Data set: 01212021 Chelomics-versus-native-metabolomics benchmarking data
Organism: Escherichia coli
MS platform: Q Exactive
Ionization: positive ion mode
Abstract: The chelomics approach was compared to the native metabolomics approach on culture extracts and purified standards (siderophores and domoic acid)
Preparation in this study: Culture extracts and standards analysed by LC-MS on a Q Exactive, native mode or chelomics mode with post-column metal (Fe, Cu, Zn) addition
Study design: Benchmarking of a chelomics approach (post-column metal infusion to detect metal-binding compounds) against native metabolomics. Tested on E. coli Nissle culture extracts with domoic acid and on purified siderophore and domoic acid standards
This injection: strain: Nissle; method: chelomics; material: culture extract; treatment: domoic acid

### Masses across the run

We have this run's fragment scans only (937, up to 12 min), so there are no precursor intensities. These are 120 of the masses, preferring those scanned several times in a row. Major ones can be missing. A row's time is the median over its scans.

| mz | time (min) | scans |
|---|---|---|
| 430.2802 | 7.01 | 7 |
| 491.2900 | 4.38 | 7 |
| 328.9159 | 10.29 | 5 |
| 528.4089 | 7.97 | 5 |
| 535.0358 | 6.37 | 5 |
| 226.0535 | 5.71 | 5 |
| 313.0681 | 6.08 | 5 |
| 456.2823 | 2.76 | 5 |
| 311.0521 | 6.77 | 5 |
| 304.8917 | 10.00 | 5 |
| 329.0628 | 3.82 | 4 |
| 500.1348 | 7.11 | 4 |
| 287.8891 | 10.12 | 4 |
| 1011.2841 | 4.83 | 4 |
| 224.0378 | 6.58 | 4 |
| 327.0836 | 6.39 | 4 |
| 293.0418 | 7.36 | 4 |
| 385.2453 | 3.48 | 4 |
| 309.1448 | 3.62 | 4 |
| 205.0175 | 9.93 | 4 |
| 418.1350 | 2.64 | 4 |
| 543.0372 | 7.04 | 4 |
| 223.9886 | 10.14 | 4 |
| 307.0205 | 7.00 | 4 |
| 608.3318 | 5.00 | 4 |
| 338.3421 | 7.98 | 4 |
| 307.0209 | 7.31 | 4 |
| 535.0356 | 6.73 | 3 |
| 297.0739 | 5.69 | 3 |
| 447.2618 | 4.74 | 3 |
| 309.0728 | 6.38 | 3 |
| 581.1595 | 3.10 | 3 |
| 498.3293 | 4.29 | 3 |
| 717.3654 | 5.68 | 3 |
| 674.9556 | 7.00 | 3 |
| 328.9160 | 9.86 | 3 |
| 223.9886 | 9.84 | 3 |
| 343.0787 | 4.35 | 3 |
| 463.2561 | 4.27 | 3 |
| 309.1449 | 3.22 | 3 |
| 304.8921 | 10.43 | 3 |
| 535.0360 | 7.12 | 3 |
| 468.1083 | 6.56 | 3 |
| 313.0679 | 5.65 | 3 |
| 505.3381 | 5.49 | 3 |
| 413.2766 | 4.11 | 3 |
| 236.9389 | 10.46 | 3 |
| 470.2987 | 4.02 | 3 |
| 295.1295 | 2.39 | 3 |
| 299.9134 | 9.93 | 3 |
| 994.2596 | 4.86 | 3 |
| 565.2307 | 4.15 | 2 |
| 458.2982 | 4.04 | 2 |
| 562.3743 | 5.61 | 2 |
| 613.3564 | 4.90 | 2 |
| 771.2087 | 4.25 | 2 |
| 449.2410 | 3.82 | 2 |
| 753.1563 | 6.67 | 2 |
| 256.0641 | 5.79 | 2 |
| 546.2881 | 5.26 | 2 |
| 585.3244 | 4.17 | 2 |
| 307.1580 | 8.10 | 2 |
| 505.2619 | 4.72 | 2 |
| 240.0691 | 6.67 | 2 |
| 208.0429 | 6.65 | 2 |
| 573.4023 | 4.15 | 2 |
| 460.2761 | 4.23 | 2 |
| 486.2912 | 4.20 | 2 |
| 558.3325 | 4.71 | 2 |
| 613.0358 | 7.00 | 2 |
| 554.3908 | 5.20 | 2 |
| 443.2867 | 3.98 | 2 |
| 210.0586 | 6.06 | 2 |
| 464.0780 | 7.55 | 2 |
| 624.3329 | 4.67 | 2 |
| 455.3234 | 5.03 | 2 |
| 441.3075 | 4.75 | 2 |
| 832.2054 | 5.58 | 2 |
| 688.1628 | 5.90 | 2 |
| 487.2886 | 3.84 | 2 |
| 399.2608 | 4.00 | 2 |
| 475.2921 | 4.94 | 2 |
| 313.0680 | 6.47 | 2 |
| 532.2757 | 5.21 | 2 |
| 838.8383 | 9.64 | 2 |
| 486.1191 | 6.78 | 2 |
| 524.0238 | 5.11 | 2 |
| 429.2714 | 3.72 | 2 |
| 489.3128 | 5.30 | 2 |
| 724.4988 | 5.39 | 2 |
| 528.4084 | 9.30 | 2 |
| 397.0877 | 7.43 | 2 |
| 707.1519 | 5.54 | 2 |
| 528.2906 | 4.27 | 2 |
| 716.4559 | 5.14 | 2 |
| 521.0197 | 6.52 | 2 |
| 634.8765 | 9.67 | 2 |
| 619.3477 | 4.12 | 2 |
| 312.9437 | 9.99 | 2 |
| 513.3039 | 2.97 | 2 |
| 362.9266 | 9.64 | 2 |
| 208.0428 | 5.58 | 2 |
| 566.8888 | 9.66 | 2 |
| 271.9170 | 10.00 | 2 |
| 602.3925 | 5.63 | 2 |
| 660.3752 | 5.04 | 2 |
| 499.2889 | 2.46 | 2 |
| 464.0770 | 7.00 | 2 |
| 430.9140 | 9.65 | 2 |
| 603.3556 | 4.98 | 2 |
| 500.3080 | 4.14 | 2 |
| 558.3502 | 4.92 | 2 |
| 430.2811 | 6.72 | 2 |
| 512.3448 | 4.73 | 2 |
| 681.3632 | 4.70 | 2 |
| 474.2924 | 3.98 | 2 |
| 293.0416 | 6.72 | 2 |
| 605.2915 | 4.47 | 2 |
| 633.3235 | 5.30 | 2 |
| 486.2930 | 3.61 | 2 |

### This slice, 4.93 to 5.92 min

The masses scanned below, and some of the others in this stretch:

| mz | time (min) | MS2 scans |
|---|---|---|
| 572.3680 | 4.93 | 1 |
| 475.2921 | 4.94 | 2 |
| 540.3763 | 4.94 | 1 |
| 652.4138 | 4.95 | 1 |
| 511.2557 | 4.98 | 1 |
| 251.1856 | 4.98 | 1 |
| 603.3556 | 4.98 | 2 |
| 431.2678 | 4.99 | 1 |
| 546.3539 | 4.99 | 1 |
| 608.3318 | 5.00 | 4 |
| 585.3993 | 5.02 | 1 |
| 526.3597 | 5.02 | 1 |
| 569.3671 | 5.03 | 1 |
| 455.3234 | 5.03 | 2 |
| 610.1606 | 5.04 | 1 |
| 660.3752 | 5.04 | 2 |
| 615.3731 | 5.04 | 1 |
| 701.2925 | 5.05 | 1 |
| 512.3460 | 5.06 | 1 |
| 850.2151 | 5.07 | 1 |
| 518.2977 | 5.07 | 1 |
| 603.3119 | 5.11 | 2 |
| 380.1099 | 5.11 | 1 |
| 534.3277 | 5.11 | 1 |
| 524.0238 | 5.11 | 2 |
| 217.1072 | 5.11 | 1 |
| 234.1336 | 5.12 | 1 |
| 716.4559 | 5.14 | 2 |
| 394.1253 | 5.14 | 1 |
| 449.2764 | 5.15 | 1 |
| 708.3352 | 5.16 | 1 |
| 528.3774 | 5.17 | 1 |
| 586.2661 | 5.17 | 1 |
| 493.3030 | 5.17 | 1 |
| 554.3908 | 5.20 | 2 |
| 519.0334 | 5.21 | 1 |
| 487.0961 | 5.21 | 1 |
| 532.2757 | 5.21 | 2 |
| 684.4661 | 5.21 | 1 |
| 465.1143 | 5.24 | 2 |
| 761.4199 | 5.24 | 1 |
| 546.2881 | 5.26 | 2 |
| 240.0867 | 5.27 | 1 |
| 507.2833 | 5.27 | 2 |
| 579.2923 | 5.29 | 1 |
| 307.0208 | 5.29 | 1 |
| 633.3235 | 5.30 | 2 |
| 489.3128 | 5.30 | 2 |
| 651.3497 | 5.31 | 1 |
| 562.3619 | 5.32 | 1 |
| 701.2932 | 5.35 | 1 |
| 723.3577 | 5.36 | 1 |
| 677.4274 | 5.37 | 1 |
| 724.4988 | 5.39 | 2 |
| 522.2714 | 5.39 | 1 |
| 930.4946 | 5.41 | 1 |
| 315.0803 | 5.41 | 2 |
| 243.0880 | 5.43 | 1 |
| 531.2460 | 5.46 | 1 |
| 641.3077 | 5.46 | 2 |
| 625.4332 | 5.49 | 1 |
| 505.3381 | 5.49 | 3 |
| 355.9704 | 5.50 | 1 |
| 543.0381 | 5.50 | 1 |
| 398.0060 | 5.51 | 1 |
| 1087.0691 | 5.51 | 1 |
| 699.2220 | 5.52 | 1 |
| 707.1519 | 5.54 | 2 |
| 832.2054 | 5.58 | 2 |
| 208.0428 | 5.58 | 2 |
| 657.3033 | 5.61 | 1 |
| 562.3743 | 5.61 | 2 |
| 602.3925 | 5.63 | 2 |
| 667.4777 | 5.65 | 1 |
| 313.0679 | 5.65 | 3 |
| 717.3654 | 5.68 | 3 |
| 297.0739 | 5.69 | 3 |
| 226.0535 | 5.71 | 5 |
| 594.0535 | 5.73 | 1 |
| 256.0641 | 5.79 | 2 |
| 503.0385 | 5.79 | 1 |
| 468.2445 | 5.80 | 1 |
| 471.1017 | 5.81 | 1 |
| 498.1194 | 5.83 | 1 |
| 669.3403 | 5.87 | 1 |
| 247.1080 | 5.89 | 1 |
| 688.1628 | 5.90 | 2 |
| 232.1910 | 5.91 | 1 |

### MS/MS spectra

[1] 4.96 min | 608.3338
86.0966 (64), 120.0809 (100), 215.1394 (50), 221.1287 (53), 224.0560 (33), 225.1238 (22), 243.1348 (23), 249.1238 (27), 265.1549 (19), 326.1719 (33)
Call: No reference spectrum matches. Candidate ion formulas, none certain: C34H46N3O7+, score 0.50. By mass alone: 120.0809 C8H10N+, 86.0966 C5H12N+.

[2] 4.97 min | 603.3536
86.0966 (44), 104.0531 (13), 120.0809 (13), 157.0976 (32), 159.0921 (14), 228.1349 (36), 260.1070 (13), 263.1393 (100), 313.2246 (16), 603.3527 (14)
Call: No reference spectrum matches. Candidate ion formulas, none certain: C27H51N6O7S+, score 0.12. By mass alone: 159.0921 C10H11N2+, 157.0976 C7H13N2O2+, 120.0809 C8H10N+, 86.0966 C5H12N+.

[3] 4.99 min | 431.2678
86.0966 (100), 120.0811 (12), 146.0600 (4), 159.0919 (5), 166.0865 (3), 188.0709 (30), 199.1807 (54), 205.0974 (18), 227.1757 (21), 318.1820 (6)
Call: Likely formula C23H34N4O4 ([M+H]+, ion C23H35N4O4+). Class: Polypeptides.
Chance of each structure for C23H34N4O4 [M+H]+: CC(C)CC(N)C(=O)NC(CC(C)C)C(=O)NC(Cc1c[nH]c2ccccc12)C(=O)O: 17% | CCC(C)C(N)C(=O)NC(CC(C)C)C(=O)NC(Cc1c[nH]c2ccccc12)C(=O)O: 12% | CCC(C)C(NC(=O)C(N)CC(C)C)C(=O)NC(Cc1c[nH]c2ccccc12)C(=O)O: 10% | CCC(C)C(N)C(=O)NC(C(=O)NC(Cc1c[nH]c2ccccc12)C(=O)O)C(C)CC: 8% | not listed: 53%
Peaks: 318.1820 C17H24N3O3+ | 227.1757 C12H23N2O2+ | 205.0974 C11H13N2O2+ | 199.1807 C11H23N2O+ | 188.0709 C11H10NO2+ | 159.0919 C10H11N2+ | 146.0600 C9H8NO+ | 120.0811 C8H10N+ | 86.0966 C5H12N+

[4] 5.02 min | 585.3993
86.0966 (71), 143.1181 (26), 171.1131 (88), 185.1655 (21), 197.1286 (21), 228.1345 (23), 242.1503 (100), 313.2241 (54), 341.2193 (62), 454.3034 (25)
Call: Likely formula C28H52N6O7 ([M+H]+, ion C28H53N6O7+).
Peaks: 454.3034 C22H40N5O5+ | 341.2193 C16H29N4O4+ | 313.2241 C15H29N4O3+ | 242.1503 C11H20N3O3+ | 228.1345 C10H18N3O3+ | 197.1286 C10H17N2O2+ | 185.1655 C10H21N2O+ | 171.1131 C8H15N2O2+ | 143.1181 C7H15N2O+ | 86.0966 C5H12N+

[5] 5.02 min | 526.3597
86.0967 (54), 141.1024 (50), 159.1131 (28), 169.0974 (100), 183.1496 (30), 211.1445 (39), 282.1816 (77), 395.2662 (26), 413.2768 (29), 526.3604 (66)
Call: Likely formula C26H47N5O6 ([M+H]+, ion C26H48N5O6+). Class: Polypeptides.
Chance of each structure for C26H47N5O6 [M+H]+: CC(C)CC(N)C(=O)N1CCCC1C(=O)NC(C)C(=O)NC(CC(C)C)C(=O)NC(CC(C)C)C(=O)O: 13% | not listed: 87%
Peaks: 526.3604 precursor | 413.2768 C20H37N4O5+ | 395.2662 C20H35N4O4+ | 282.1816 C14H24N3O3+ | 211.1445 C11H19N2O2+ | 183.1496 C10H19N2O+ | 169.0974 C8H13N2O2+ | 159.1131 C7H15N2O2+ | 141.1024 C7H13N2O+ | 86.0967 C5H12N+

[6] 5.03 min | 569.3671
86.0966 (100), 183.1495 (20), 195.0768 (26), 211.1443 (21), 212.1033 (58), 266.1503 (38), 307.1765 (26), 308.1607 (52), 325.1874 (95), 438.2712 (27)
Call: Likely formula C27H48N6O7 ([M+H]+, ion C27H49N6O7+).
Peaks: 438.2712 C21H36N5O5+ | 325.1874 C15H25N4O4+ | 308.1607 C15H22N3O4+ | 266.1503 C13H20N3O3+ | 212.1033 C9H14N3O3+ | 211.1443 C11H19N2O2+ | 195.0768 C9H11N2O3+ | 183.1495 C10H19N2O+ | 86.0966 C5H12N+

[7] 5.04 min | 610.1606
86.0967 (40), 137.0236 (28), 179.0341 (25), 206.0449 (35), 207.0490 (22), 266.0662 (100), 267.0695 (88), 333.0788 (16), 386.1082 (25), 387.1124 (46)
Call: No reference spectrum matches. No confident formula. By mass alone: 86.0967 C5H12N+.

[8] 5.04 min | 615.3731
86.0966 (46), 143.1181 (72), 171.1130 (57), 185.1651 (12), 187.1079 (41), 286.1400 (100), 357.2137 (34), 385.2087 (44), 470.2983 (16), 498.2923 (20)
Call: Likely formula C28H50N6O9 ([M+H]+, ion C28H51N6O9+). Class: Carboxylic acids and derivatives.
Peaks: 498.2923 C23H40N5O7+ | 470.2983 C22H40N5O6+ | 385.2087 C17H29N4O6+ | 286.1400 C12H20N3O5+ | 187.1079 C8H15N2O3+ | 185.1651 C10H21N2O+ | 171.1130 C8H15N2O2+ | 143.1181 C7H15N2O+ | 86.0966 C5H12N+

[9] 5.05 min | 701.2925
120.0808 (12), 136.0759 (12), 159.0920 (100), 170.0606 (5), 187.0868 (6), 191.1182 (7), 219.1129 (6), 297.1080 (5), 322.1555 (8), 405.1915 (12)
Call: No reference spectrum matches. Candidate ion formulas, none certain: C35H45N2O13+, score 0.20. By mass alone: 159.0920 C10H11N2+, 136.0759 C8H10NO+, 120.0808 C8H10N+.

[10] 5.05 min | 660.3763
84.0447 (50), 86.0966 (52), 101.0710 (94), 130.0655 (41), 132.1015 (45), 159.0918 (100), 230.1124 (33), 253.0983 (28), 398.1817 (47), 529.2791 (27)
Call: Likely formula C32H49N7O8 ([M+H]+, ion C32H50N7O8+).
Peaks: 253.0983 C15H13N2O2+ | 230.1124 C7H14N6O3+• | 159.0918 C10H11N2+ | 132.1015 C6H14NO2+ | 130.0655 C9H8N+ | 101.0710 C4H9N2O+ | 86.0966 C5H12N+ | 84.0447 C4H6NO+

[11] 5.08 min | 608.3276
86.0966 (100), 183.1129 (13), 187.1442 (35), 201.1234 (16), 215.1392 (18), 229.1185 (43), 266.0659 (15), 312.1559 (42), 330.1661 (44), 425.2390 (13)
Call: Likely formula C29H45N5O9 ([M+H]+, ion C29H46N5O9+).
Peaks: 425.2390 C20H33N4O6+ | 330.1661 C14H24N3O6+ | 312.1559 C14H22N3O5+ | 266.0659 C12H12NO6+ | 229.1185 C10H17N2O4+ | 215.1392 C10H19N2O3+ | 201.1234 C9H17N2O3+ | 187.1442 C9H19N2O2+ | 183.1129 C9H15N2O2+ | 86.0966 C5H12N+

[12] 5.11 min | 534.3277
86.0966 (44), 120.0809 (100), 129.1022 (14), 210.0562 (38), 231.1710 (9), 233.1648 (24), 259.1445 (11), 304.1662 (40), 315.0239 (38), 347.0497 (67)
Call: Likely formula C27H43N5O6 ([M+H]+, ion C27H44N5O6+). Class: Polypeptides.
Peaks: 304.1662 C16H22N3O3+ | 259.1445 C15H19N2O2+ | 233.1648 C14H21N2O+ | 231.1710 C11H23N2O3+ | 210.0562 C13H8NO2+ | 129.1022 C6H13N2O+ | 120.0809 C8H10N+ | 86.0966 C5H12N+

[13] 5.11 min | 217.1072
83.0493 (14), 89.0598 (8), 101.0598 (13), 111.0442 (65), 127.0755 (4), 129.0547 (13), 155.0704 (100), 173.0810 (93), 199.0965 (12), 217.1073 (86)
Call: Ion formula C10H17O5+; adduct and structure open.
Peaks: 217.1073 precursor | 199.0965 C10H15O4+ | 173.0810 C8H13O4+ | 155.0704 C8H11O3+ | 129.0547 C6H9O3+ | 127.0755 C7H11O2+ | 111.0442 C6H7O2+ | 101.0598 C5H9O2+ | 89.0598 C4H9O2+ | 83.0493 C5H7O+

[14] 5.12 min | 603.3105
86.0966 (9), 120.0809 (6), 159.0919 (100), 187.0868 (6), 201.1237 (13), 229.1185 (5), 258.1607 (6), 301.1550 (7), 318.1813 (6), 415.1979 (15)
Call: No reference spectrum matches. No confident formula. By mass alone: 159.0919 C10H11N2+, 120.0809 C8H10N+, 86.0966 C5H12N+.

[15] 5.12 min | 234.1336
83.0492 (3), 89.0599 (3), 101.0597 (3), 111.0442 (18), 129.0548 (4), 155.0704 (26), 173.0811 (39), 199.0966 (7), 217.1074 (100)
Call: Ion formula C10H20NO5+; adduct and structure open.
Peaks: 217.1074 C10H17O5+ | 199.0966 C10H15O4+ | 173.0811 C8H13O4+ | 155.0704 C8H11O3+ | 129.0548 C6H9O3+ | 111.0442 C6H7O2+

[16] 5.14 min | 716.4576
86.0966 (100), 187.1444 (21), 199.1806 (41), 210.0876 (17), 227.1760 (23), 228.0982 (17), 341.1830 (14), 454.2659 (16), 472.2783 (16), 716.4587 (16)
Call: Likely formula C33H61N7O10 ([M+H]+, ion C33H62N7O10+). Class: Carboxylic acids and derivatives.
Peaks: 716.4587 precursor | 472.2783 C21H38N5O7+ | 341.1830 C15H25N4O5+ | 228.0982 C9H14N3O4+ | 227.1760 C12H23N2O2+ | 210.0876 C9H12N3O3+ | 199.1806 C11H23N2O+ | 187.1444 C9H19N2O2+ | 86.0966 C5H12N+

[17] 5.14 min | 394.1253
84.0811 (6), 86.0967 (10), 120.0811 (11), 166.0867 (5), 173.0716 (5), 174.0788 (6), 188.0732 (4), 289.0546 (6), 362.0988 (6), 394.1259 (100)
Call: Tentative composition C18H24N3O3S2+.
Peaks: 394.1259 precursor | 362.0988 C17H20N3O2S2+ | 289.0546 C10H15N3O3S2+• | 174.0788 C10H10N2O+• | 173.0716 C10H9N2O+ | 166.0867 C9H12NO2+ | 120.0811 C8H10N+ | 86.0967 C5H12N+ | 84.0811 C5H10N+

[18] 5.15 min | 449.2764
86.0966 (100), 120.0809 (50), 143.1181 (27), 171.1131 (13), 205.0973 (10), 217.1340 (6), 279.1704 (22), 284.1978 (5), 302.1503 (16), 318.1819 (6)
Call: Likely formula C23H36N4O5 ([M+H]+, ion C23H37N4O5+). Class: Polypeptides.
Peaks: 318.1819 C17H24N3O3+ | 302.1503 C16H20N3O3+ | 284.1978 C14H26N3O3+ | 279.1704 C15H23N2O3+ | 217.1340 C13H17N2O+ | 205.0973 C11H13N2O2+ | 171.1131 C8H15N2O2+ | 143.1181 C7H15N2O+ | 120.0809 C8H10N+ | 86.0966 C5H12N+

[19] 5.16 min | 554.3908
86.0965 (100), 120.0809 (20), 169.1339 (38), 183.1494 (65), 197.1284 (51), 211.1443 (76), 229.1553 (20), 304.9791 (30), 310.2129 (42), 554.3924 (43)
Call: Likely formula C28H51N5O6 ([M+H]+, ion C28H52N5O6+). Class: Polypeptides.
Peaks: 554.3924 precursor | 310.2129 C16H28N3O3+ | 229.1553 C11H21N2O3+ | 211.1443 C11H19N2O2+ | 197.1284 C10H17N2O2+ | 183.1494 C10H19N2O+ | 169.1339 C9H17N2O+ | 120.0809 C8H10N+ | 86.0965 C5H12N+

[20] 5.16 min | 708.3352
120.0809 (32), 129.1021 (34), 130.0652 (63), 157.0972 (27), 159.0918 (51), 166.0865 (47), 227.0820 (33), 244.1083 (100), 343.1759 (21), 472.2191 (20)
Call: Likely formula C35H45N7O9 ([M+H]+, ion C35H46N7O9+). Class: Polypeptides.
Chance of each structure for C35H45N7O9 [M+H]+: CC(NC(=O)C(CCC(=O)O)NC(=O)C(NC(=O)CNC(=O)C(N)Cc1c[nH]c2ccccc12)C(C)C)C(=O)NC(Cc1ccccc1)C(=O)O (in silico): 12% | not listed: 88%
Peaks: 472.2191 C23H30N5O6+ | 244.1083 C13H14N3O2+ | 227.0820 C13H11N2O2+ | 166.0865 C9H12NO2+ | 159.0918 C10H11N2+ | 157.0972 C7H13N2O2+ | 130.0652 C9H8N+ | 129.1021 C6H13N2O+ | 120.0809 C8H10N+

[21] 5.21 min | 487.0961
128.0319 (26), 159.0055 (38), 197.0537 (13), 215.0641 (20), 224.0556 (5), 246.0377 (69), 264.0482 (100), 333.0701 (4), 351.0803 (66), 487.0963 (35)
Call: [M+Na]+ of C20H20N2O11, probably 2,3-dihydroxy-N-benzoylserine dimer, O=C(NC(COC(=O)C(CO)NC(=O)c1cccc(O)c1O)C(=O)O)c1cccc(O)c1O. Class: Peptidomimetics.
Chance of each structure for C20H20N2O11 [M+Na]+: 2,3-dihydroxy-N-benzoylserine dimer, O=C(NC(COC(=O)C(CO)NC(=O)c1cccc(O)c1O)C(=O)O)c1cccc(O)c1O: 74% | not listed: 26%
Peaks: 487.0963 precursor | 351.0803 C13H16N2NaO8+ | 333.0701 C13H14N2NaO7+ | 264.0482 C10H11NNaO6+ | 246.0377 C10H9NNaO5+ | 224.0556 C10H10NO5+ | 215.0641 C6H12N2NaO5+ | 197.0537 C6H10N2NaO4+ | 159.0055 C7H4NaO3+ | 128.0319 C3H7NNaO3+

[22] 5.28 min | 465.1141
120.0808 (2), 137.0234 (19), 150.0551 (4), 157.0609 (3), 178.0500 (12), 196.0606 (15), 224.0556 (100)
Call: Comes out with scan 21, and together they fit one molecule, C20H20N2O11, as [M+Na]+ there and [M+H]+ here. [M+H]+ of C20H20N2O11; best candidate, uncertain: 2,3-dihydroxy-N-benzoylserine dimer, O=C(NC(COC(=O)C(CO)NC(=O)c1cccc(O)c1O)C(=O)O)c1cccc(O)c1O.
Chance of each structure for C20H20N2O11 [M+H]+: 2,3-dihydroxy-N-benzoylserine dimer, O=C(NC(COC(=O)C(CO)NC(=O)c1cccc(O)c1O)C(=O)O)c1cccc(O)c1O: 58% | not listed: 42%
Peaks: 224.0556 C10H10NO5+ | 196.0606 C9H10NO4+ | 178.0500 C9H8NO3+ | 150.0551 C8H8NO2+ | 137.0234 C7H5O3+

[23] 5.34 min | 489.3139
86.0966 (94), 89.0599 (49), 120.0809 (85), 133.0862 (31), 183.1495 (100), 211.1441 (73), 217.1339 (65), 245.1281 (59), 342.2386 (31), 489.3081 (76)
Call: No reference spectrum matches. No confident formula. By mass alone: 133.0862 C6H13O3+, 120.0809 C8H10N+, 89.0599 C4H9O2+, 86.0966 C5H12N+.

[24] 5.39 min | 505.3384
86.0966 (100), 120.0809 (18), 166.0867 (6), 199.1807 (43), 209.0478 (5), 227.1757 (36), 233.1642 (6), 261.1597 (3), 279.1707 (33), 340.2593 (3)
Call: Tentatively CC(C)CC(N)C(=O)NC(CC(C)C)C(=O)NC(CC(C)C)C(=O)NC(Cc1ccccc1)C(=O)O or a related isomer (C27H44N4O5, [M+H]+). Class: Polypeptides.
Chance of each structure for C27H44N4O5 [M+H]+: CC(C)CC(N)C(=O)NC(CC(C)C)C(=O)NC(CC(C)C)C(=O)NC(Cc1ccccc1)C(=O)O: 16% | CCC(C)C(N)C(=O)NC(C(=O)NC(C(=O)NC(Cc1ccccc1)C(=O)O)C(C)CC)C(C)CC: 6% | not listed: 78%
Peaks: 279.1707 C15H23N2O3+ | 233.1642 C14H21N2O+ | 227.1757 C12H23N2O2+ | 199.1807 C11H23N2O+ | 166.0867 C9H12NO2+ | 120.0809 C8H10N+ | 86.0966 C5H12N+

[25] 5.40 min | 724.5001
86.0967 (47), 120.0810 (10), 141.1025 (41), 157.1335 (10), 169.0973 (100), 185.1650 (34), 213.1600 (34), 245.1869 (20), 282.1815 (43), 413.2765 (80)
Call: Likely formula C36H65N7O8 ([M+H]+, ion C36H66N7O8+).
Peaks: 413.2765 C20H37N4O5+ | 282.1815 C14H24N3O3+ | 245.1869 C12H25N2O3+ | 213.1600 C11H21N2O2+ | 185.1650 C10H21N2O+ | 169.0973 C8H13N2O2+ | 157.1335 C8H17N2O+ | 141.1025 C7H13N2O+ | 120.0810 C8H10N+ | 86.0967 C5H12N+

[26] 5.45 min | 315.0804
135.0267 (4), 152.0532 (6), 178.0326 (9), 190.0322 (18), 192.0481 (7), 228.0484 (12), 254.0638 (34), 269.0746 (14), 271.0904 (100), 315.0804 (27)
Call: Likely formula C16H14N2O3S ([M+H]+, ion C16H15N2O3S+).
Peaks: 315.0804 precursor | 271.0904 C15H15N2OS+ | 269.0746 C15H13N2OS+ | 254.0638 C15H12NOS+ | 228.0484 C13H10NOS+ | 192.0481 C10H10NOS+ | 190.0322 C10H8NOS+ | 178.0326 C9H8NOS+ | 152.0532 C8H10NS+ | 135.0267 C8H7S+

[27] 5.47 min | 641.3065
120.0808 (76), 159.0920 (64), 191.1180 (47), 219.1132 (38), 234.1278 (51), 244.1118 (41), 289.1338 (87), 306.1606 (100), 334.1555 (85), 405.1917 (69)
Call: [M+H]+ of C35H40N6O6; probably CC(NC(=O)C(Cc1ccccc1)NC(=O)C(C)NC(=O)C(Cc1ccccc1)NC(=O)C(N)Cc1c[nH]c2ccccc12)C(=O)O or a near isomer. Class: Polypeptides.
Peaks: 405.1917 C23H25N4O3+ | 334.1555 C20H20N3O2+ | 306.1606 C19H20N3O+ | 289.1338 C19H17N2O+ | 244.1118 C18H14N+ | 234.1278 C17H16N+ | 219.1132 C12H15N2O2+ | 191.1180 C11H15N2O+ | 159.0920 C10H11N2+ | 120.0808 C8H10N+

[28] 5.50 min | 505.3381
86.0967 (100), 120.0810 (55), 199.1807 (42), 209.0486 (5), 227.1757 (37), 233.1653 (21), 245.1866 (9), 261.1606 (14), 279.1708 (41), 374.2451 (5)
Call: Tentatively CC(C)CC(N)C(=O)NC(CC(C)C)C(=O)NC(CC(C)C)C(=O)NC(Cc1ccccc1)C(=O)O or a related isomer (C27H44N4O5, [M+H]+). Class: Polypeptides.
Chance of each structure for C27H44N4O5 [M+H]+: CC(C)CC(N)C(=O)NC(CC(C)C)C(=O)NC(CC(C)C)C(=O)NC(Cc1ccccc1)C(=O)O: 16% | CCC(C)C(N)C(=O)NC(C(=O)NC(C(=O)NC(Cc1ccccc1)C(=O)O)C(C)CC)C(C)CC: 6% | not listed: 78%
Peaks: 374.2451 C21H32N3O3+ | 279.1708 C15H23N2O3+ | 261.1606 C15H21N2O2+ | 245.1866 C12H25N2O3+ | 233.1653 C14H21N2O+ | 227.1757 C12H23N2O2+ | 199.1807 C11H23N2O+ | 120.0810 C8H10N+ | 86.0967 C5H12N+

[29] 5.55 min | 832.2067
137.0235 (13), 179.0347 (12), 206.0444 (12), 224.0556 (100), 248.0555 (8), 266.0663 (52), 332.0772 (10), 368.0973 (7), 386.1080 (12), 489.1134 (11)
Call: Likely formula C36H37N3O20 ([M+H]+, ion C36H38N3O20+).
Chance of each structure for C36H37N3O20 [M+H]+: monoglucosyl-enterobactin, O=C(NC1COC(=O)C(NC(=O)c2cccc(O)c2O)COC(=O)C(NC(=O)c2cc(C3OC(CO)C(O)C(O)C3O)cc(O)c2O)COC1=O)c1cccc(O)c1O: 10% | not listed: 90%
Peaks: 489.1134 C22H21N2O11+ | 386.1080 C16H20NO10+ | 368.0973 C16H18NO9+ | 332.0772 C16H14NO7+ | 266.0663 C12H12NO6+ | 248.0555 C12H10NO5+ | 224.0556 C10H10NO5+ | 206.0444 C10H8NO4+ | 179.0347 C9H7O4+ | 137.0235 C7H5O3+

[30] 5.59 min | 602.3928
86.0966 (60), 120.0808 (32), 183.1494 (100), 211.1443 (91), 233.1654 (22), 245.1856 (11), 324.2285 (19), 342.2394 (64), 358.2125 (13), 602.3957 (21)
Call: Likely formula C32H51N5O6 ([M+H]+, ion C32H52N5O6+).
Peaks: 602.3957 precursor | 358.2125 C20H28N3O3+ | 342.2394 C17H32N3O4+ | 324.2285 C17H30N3O3+ | 245.1856 C12H25N2O3+ | 233.1654 C14H21N2O+ | 211.1443 C11H19N2O2+ | 183.1494 C10H19N2O+ | 120.0808 C8H10N+ | 86.0966 C5H12N+

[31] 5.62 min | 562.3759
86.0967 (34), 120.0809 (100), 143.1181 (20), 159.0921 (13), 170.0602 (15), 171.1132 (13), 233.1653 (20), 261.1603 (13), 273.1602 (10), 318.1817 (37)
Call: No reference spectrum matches. Candidate ion formulas, none certain: C33H48N5O3+, score 0.15. By mass alone: 171.1132 C8H15N2O2+, 159.0921 C10H11N2+, 143.1181 C7H15N2O+, 120.0809 C8H10N+, 86.0967 C5H12N+.

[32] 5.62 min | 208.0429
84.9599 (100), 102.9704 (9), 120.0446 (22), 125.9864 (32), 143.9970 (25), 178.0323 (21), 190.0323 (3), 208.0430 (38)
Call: Probably not a sample metabolite as such: calcium adduct ion, CaC4H14N3O2S+.

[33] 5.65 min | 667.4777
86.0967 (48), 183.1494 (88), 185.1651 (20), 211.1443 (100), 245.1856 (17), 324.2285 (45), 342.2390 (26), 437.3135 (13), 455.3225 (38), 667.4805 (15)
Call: Likely formula C34H62N6O7 ([M+H]+, ion C34H63N6O7+).
Peaks: 667.4805 precursor | 455.3225 C23H43N4O5+ | 437.3135 C23H41N4O4+ | 342.2390 C17H32N3O4+ | 324.2285 C17H30N3O3+ | 245.1856 C12H25N2O3+ | 211.1443 C11H19N2O2+ | 185.1651 C10H21N2O+ | 183.1494 C10H19N2O+ | 86.0967 C5H12N+

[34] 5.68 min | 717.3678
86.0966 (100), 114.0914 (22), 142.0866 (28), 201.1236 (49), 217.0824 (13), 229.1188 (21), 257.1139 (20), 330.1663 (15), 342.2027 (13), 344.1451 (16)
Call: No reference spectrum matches. No confident formula. By mass alone: 142.0866 C7H12NO2+, 114.0914 C6H12NO+, 86.0966 C5H12N+.

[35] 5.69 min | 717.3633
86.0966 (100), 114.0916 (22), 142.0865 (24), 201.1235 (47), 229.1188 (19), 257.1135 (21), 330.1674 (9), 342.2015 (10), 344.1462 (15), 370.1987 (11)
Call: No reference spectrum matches. Candidate ion formulas, none certain: C34H57N2O12S+, score 0.23. By mass alone: 142.0865 C7H12NO2+, 114.0916 C6H12NO+, 86.0966 C5H12N+.

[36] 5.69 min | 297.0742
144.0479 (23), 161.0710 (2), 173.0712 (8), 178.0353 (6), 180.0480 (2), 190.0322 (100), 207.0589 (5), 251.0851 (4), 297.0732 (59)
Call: [M+H]+ of C13H16N2O2S2, probably OCC1CSC(C2CSC(c3ccccc3O)=N2)N1. Class: Phenols.
Chance of each structure for C13H16N2O2S2 [M+H]+: OCC1CSC(C2CSC(c3ccccc3O)=N2)N1: 78% | not listed: 22%
Peaks: 297.0732 precursor | 207.0589 C10H11N2OS+ | 190.0322 C10H8NOS+ | 178.0353 C6H12NOS2+ | 173.0712 C10H9N2O+ | 144.0479 C6H10NOS+

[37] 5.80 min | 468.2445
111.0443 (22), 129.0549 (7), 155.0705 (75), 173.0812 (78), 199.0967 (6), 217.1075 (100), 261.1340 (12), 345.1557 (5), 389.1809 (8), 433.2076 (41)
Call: Likely formula C20H34O11 ([M+NH4]+, ion C20H38NO11+). Class: Carboxylic acids and derivatives.
Chance of each structure for C20H34O11 [M+NH4]+: O=C(O)CCCCC(=O)OCCOCCOCCOCCOC(=O)CCCCC(=O)O: 7% | O=C(CCCCC(=O)OCCOCCOC(=O)CCCCC(=O)OCCO)OCCO (in silico): 5% | not listed: 88%
Peaks: 433.2076 C20H33O10+ | 389.1809 C18H29O9+ | 261.1340 C12H21O6+ | 217.1075 C10H17O5+ | 199.0967 C10H15O4+ | 173.0812 C8H13O4+ | 155.0705 C8H11O3+ | 129.0549 C6H9O3+ | 111.0443 C6H7O2+

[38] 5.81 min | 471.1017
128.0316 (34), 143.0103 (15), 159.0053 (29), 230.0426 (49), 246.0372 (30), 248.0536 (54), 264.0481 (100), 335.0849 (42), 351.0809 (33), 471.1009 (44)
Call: Likely formula C20H20N2O10 ([M+Na]+, ion C20H20N2NaO10+). Class: Peptidomimetics.
Chance of each structure for C20H20N2O10 [M+Na]+: O=C(NC(CO)C(=O)OCC(NC(=O)c1cccc(O)c1O)C(=O)O)c1ccccc1O (in silico): 9% | O=C(NC(COC(=O)C(CO)NC(=O)c1cccc(O)c1O)C(=O)O)c1ccccc1O (in silico): 8% | not listed: 83%
Peaks: 471.1009 precursor | 351.0809 C13H16N2NaO8+ | 335.0849 C13H16N2NaO7+ | 264.0481 C10H11NNaO6+ | 248.0536 C10H11NNaO5+ | 246.0372 C10H9NNaO5+ | 230.0426 C10H9NNaO4+ | 159.0053 C7H4NaO3+ | 143.0103 C7H4NaO2+ | 128.0316 C3H7NNaO3+

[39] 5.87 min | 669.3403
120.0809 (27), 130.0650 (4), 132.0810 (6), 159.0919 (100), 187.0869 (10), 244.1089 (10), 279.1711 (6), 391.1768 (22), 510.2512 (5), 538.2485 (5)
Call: Likely formula C37H44N6O6 ([M+H]+, ion C37H45N6O6+). Class: Polypeptides.
Peaks: 538.2485 C36H32N3O2+ | 510.2512 C30H32N5O3+ | 391.1768 C22H23N4O3+ | 279.1711 C15H23N2O3+ | 244.1089 C13H14N3O2+ | 187.0869 C11H11N2O+ | 159.0919 C10H11N2+ | 132.0810 C9H10N+ | 130.0650 C9H8N+ | 120.0809 C8H10N+

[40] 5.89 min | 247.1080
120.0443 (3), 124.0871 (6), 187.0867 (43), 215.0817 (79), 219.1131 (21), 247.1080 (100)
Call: Likely formula C13H14N2O3 ([M+H]+, ion C13H15N2O3+).
Chance of each structure for C13H14N2O3 [M+H]+: COC1CC2C(=O)Nc3ccccc3C(=O)N2C1: 21% | COC1CCN2C(=O)c3ccccc3NC(=O)C12: 8% | not listed: 71%
Peaks: 247.1080 precursor | 219.1131 C12H15N2O2+ | 215.0817 C12H11N2O2+ | 187.0867 C11H11N2O+

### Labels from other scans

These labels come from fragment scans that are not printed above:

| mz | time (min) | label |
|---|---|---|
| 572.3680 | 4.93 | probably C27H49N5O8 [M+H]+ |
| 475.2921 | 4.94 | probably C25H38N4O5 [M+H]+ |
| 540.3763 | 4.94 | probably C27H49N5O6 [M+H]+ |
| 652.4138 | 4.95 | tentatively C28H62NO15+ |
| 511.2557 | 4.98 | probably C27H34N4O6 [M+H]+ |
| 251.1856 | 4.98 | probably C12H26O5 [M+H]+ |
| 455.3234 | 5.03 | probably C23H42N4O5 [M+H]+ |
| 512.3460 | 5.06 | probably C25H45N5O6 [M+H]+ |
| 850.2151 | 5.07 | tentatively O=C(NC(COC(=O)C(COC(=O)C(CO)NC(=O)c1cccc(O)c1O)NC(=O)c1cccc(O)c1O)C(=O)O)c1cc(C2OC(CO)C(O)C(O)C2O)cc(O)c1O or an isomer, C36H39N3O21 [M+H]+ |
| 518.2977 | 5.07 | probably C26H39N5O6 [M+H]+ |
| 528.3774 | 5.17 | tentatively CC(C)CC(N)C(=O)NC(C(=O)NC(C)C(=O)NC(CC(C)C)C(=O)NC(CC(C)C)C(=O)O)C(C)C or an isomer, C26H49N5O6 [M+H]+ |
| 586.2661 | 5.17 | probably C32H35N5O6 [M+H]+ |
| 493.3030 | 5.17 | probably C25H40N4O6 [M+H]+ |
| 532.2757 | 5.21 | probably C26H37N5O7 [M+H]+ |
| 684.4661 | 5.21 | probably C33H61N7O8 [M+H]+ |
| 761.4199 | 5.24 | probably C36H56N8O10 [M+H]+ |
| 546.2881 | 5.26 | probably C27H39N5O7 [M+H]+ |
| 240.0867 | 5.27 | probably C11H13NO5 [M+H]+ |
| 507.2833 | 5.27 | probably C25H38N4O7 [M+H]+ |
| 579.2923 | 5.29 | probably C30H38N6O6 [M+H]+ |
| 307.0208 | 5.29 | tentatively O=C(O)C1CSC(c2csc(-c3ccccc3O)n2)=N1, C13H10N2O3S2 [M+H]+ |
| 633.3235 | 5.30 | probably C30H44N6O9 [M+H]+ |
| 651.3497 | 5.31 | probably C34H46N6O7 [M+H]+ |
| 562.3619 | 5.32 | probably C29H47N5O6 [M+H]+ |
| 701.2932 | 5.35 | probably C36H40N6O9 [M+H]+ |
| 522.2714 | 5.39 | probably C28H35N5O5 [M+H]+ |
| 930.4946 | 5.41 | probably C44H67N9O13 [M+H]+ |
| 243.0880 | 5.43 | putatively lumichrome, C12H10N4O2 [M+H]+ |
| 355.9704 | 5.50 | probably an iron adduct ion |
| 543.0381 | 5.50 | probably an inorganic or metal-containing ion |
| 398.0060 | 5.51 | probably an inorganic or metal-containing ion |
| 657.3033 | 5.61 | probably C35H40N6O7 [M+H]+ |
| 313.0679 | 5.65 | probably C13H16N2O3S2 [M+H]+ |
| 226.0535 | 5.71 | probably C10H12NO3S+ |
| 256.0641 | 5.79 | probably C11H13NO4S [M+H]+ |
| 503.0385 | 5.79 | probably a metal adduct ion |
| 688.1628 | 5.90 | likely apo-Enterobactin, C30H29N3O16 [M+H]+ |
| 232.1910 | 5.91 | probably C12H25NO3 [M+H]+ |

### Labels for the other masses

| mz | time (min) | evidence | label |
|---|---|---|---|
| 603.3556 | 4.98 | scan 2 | no label |
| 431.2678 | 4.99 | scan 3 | probably C23H34N4O4 [M+H]+ |
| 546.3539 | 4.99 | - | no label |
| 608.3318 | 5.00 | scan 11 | probably C29H45N5O9 [M+H]+ |
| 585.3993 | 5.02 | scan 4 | probably C28H52N6O7 [M+H]+ |
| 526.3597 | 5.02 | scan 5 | probably C26H47N5O6 [M+H]+ |
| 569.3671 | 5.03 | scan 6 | probably C27H48N6O7 [M+H]+ |
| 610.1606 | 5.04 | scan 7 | no label |
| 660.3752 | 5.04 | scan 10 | probably C32H49N7O8 [M+H]+ |
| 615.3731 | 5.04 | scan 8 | probably C28H50N6O9 [M+H]+ |
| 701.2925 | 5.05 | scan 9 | no label |
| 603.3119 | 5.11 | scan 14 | no label |
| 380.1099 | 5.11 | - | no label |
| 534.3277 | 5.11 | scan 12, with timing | probably C27H43N5O6 [M+H]+, though it may just be [M+Na]+ of the molecule that gives 512.3460 (C25H45N5O6) |
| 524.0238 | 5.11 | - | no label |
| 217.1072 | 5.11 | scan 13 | C10H17O5+ |
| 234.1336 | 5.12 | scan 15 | C10H20NO5+ |
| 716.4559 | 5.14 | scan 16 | probably C33H61N7O10 [M+H]+ |
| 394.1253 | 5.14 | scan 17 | tentatively C18H24N3O3S2+ |
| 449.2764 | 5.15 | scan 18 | probably C23H36N4O5 [M+H]+ |
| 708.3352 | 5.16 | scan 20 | probably C35H45N7O9 [M+H]+ |
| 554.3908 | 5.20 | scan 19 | probably C28H51N5O6 [M+H]+ |
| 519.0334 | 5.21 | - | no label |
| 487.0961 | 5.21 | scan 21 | likely 2,3-dihydroxy-N-benzoylserine dimer, C20H20N2O11 [M+Na]+ |
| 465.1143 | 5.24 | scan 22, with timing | probably [M+H]+ of the molecule that gives 487.0961 (likely 2,3-dihydroxy-N-benzoylserine dimer) |
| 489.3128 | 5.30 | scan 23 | no label |
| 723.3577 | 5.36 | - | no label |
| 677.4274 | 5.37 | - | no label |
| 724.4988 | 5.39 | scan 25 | probably C36H65N7O8 [M+H]+ |
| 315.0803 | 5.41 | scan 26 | probably C16H14N2O3S [M+H]+ |
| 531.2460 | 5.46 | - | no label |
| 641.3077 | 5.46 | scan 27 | likely CC(NC(=O)C(Cc1ccccc1)NC(=O)C(C)NC(=O)C(Cc1ccccc1)NC(=O)C(N)Cc1c[nH]c2ccccc12)C(=O)O or an isomer, C35H40N6O6 [M+H]+ |
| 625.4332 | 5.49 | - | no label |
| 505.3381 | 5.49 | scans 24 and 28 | tentatively CC(C)CC(N)C(=O)NC(CC(C)C)C(=O)NC(CC(C)C)C(=O)NC(Cc1ccccc1)C(=O)O or an isomer, C27H44N4O5 [M+H]+ |
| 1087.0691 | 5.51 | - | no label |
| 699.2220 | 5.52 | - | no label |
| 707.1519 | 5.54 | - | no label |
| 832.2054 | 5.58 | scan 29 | probably C36H37N3O20 [M+H]+ |
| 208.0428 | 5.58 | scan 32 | probably a calcium adduct ion |
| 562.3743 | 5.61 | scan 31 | no label |
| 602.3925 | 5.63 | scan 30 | probably C32H51N5O6 [M+H]+ |
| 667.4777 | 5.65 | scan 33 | probably C34H62N6O7 [M+H]+ |
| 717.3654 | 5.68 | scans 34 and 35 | no label |
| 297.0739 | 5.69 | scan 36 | likely OCC1CSC(C2CSC(c3ccccc3O)=N2)N1, C13H16N2O2S2 [M+H]+ |
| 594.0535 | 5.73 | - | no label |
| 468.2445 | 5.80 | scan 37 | probably C20H34O11 [M+NH4]+ |
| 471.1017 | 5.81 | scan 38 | probably C20H20N2O10 [M+Na]+ |
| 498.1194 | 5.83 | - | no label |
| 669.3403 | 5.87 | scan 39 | probably C37H44N6O6 [M+H]+ |
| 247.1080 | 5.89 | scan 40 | probably C13H14N2O3 [M+H]+ |

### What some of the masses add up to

- At 5.21 min, 2 masses probably come from one molecule, likely 2,3-dihydroxy-N-benzoylserine dimer (C20H20N2O11): 487.0961 [M+Na]+ and 465.1143 [M+H]+.